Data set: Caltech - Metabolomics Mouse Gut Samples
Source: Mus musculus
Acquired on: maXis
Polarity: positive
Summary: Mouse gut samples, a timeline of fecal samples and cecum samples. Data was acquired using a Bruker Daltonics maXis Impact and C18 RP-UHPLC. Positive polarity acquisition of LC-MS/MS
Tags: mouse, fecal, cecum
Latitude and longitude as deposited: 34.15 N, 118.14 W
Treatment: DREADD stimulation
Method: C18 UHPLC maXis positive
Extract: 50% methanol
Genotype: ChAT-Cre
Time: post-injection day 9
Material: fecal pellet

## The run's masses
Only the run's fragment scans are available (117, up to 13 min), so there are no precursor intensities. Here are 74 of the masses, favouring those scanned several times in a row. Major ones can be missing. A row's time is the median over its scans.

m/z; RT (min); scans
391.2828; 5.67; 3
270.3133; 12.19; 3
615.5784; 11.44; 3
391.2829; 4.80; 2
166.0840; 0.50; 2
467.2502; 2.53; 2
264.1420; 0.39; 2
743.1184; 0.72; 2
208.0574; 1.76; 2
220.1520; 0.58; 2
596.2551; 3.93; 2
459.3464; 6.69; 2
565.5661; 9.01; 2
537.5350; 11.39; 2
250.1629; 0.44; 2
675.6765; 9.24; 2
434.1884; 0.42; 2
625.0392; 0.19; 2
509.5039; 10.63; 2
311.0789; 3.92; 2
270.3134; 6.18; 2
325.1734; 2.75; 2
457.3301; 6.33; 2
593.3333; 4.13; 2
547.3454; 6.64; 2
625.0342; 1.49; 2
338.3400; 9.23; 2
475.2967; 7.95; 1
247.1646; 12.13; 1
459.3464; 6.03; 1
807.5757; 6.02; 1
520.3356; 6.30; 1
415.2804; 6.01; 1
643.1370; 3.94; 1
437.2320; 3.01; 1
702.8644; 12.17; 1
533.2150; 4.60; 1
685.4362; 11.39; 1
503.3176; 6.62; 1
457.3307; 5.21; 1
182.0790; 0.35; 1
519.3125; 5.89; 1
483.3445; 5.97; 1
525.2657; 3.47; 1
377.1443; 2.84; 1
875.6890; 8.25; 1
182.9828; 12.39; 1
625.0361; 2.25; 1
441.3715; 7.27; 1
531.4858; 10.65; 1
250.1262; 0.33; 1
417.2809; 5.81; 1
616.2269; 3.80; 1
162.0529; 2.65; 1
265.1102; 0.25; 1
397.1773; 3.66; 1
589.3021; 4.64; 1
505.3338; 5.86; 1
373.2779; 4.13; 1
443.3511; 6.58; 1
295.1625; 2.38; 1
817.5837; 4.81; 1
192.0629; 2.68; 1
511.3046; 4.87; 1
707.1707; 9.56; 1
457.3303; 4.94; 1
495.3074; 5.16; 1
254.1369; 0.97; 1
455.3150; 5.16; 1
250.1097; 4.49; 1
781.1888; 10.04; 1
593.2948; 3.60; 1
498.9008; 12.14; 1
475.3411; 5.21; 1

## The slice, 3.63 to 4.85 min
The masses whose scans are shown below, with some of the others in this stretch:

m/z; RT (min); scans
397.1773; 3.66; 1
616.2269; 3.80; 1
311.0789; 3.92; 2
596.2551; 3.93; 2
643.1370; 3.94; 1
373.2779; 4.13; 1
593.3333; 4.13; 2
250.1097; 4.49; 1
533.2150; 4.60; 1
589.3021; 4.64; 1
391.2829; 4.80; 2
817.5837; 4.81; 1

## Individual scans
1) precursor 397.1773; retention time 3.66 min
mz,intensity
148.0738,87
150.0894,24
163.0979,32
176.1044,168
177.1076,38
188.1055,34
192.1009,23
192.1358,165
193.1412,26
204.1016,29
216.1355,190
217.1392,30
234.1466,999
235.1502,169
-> Ion formula probably C19H29N2O5S+. Confidence 0.56.
Peaks: 234.1466 C14H20NO2+; 216.1355 C14H18NO+; 192.1358 C12H18NO+; 176.1044 C11H14NO+; 148.0738 C9H10NO+

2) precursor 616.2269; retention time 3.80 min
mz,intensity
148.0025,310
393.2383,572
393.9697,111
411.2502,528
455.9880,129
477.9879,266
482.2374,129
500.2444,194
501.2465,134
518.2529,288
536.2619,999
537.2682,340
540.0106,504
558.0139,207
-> Likely formula C26H43NO10S2 ([M+Na]+, ion C26H43NNaO10S2+). This scan alone may not settle the call. Confidence 0.76.
Peaks: 536.2619 C26H43NNaO7S+; 148.0025 C2H7NNaO3S+

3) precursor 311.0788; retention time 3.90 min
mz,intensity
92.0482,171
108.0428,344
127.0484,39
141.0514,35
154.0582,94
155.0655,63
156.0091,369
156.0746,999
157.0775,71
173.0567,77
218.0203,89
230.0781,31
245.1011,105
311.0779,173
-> Likely Sulfadimethoxine, COc1cc(NS(=O)(=O)c2ccc(N)cc2)nc(OC)n1 (C12H14N4O4S, [M+H]+). Confidence 0.79. Likely class: Benzene and substituted derivatives.
Peaks: 311.0779 precursor; 245.1011 C12H13N4O2+; 218.0203 C6H8N3O4S+ (piece *S(=O)(=O)Nc1cc(OC)nc(OC)n1); 156.0746 C6H10N3O2+ (piece *Nc1cc(OC)nc(OC)n1); 156.0091 C6H6NO2S+ (piece *S(=O)(=O)c1ccc(N)cc1); 154.0582 C6H8N3O2+ (piece *Nc1cc(OC)nc(OC)n1); 108.0428 C6H6NO+; 92.0482 C6H6N+ (piece *c1ccc(N)cc1)
Possible structures for C12H14N4O4S [M+H]+ (probability): 0.79 Sulfadimethoxine, COc1cc(NS(=O)(=O)c2ccc(N)cc2)nc(OC)n1; 0.09 sulphamoprine, COc1cc(OC)nc(NS(=O)(=O)c2ccc(N)cc2)n1; 0.05 Sulfadoxine, COc1ncnc(NS(=O)(=O)c2ccc(N)cc2)c1OC; 0.07 not listed

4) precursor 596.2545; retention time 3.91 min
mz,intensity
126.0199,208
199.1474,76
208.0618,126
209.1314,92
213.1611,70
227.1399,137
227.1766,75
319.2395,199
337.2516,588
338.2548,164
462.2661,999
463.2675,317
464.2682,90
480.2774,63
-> [M+H]+ of C26H45NO10S2; a weak lead is 3-Sulfocholyltaurine, CC(CCC(=O)NCCS(=O)(=O)O)C1CCC2C3C(O)CC4CC(OS(=O)(=O)O)CCC4(C)C3CC(O)C12C or something close to it. Confidence 0.53. Likely class: Steroids and steroid derivatives.
Peaks: 337.2516 C21H37OS+; 227.1766 C17H23+; 227.1399 C16H19O+; 213.1611 C16H21+; 209.1314 C16H17+; 208.0618 C7H14NO4S+; 126.0199 C2H8NO3S+
Possible structures for C26H45NO10S2 [M+H]+ (probability): 0.40 3-Sulfocholyltaurine, CC(CCC(=O)NCCS(=O)(=O)O)C1CCC2C3C(O)CC4CC(OS(=O)(=O)O)CCC4(C)C3CC(O)C12C; 0.13 CC(CCC(=O)NCCS(=O)(=O)O)C1CCC2C3C(OS(=O)(=O)O)CC4CC(O)CCC4(C)C3CC(O)C12C; 0.06 CC(CCC(=O)NCCS(=O)(=O)O)C1CCC2C3C(OS(=O)(=O)O)C(O)C4CC(O)CCC4(C)C3CCC12C; 0.41 not listed

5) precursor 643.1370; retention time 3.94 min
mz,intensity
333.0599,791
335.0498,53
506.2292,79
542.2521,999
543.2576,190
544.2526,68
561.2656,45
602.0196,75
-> Elutes with scan 3, and together they fit one molecule, C12H14N4O4S, as [M+H]+ there and [2M+Na]+ here. So this ion is probably C24H28N8NaO8S2+.

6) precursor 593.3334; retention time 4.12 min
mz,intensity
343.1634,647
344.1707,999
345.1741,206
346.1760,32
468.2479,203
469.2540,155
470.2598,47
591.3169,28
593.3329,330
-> Likely formula C33H44N4O6 ([M+H]+, ion C33H45N4O6+). Confidence 0.73. Likely class: Tetrapyrroles and derivatives.
Peaks: 593.3329 precursor; 469.2540 C28H37O6+; 468.2479 C31H34NO3+; 344.1707 C22H22N3O+
Possible structures for C33H44N4O6 [M+H]+ (probability): 0.16 CCC1=C(C)C(Cc2[nH]c(C=C3N=C(CC4NC(=O)C(C)C4CC)C(C)=C3CCC(=O)O)c(CCC(=O)O)c2C)NC1=O (in silico); 0.84 not listed

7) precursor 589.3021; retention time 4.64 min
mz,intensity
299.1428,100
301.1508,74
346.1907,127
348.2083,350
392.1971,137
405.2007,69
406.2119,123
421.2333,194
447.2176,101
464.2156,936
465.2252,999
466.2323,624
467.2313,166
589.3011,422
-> Likely formula C33H40N4O6 ([M+H]+, ion C33H41N4O6+). Confidence 0.86. Likely class: Tetrapyrroles and derivatives.
Peaks: 589.3011 precursor; 466.2323 C31H32NO3+; 447.2176 C22H31N4O6+; 406.2119 C29H28NO+; 405.2007 C26H29O4+; 392.1971 C28H26NO+; 348.2083 C15H30N3O6+; 346.1907 C24H26O2+•; 301.1508 C17H21N2O3+; 299.1428 C13H21N3O5+•
Possible structures for C33H40N4O6 [M+H]+ (probability): 0.13 CC=C1C(=CC2=NC(=Cc3[nH]c(CC4NC(=O)C(CC)=C4C)c(C)c3CCC(=O)O)C(CCC(=O)O)=C2C)NC(=O)C1C (in silico); 0.87 not listed

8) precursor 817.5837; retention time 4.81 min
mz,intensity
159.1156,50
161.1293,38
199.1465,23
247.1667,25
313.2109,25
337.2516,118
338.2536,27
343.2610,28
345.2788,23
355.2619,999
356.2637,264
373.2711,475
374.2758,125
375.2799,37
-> Composition C48H81O10+; not identified further.

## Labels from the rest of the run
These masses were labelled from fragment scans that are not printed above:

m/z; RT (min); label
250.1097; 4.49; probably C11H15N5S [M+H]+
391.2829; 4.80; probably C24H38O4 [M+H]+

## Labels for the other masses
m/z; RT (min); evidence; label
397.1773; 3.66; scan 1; tentatively C19H29N2O5S+
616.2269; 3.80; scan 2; probably C26H43NO10S2 [M+Na]+
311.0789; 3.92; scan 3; likely Sulfadimethoxine, C12H14N4O4S [M+H]+, often an added standard
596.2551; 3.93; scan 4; tentatively 3-Sulfocholyltaurine or an isomer, C26H45NO10S2 [M+H]+
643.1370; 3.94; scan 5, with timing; probably [2M+Na]+ of the molecule that gives 311.0789 (likely Sulfadimethoxine), often an added standard
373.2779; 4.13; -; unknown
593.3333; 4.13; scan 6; probably C33H44N4O6 [M+H]+
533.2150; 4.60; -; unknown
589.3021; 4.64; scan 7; probably C33H40N4O6 [M+H]+
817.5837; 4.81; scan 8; probably C48H81O10+

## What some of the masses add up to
- At 3.92 min, 2 masses probably come from one molecule, likely Sulfadimethoxine (C12H14N4O4S), often an added standard: 311.0789 [M+H]+ and 643.1370 [2M+Na]+.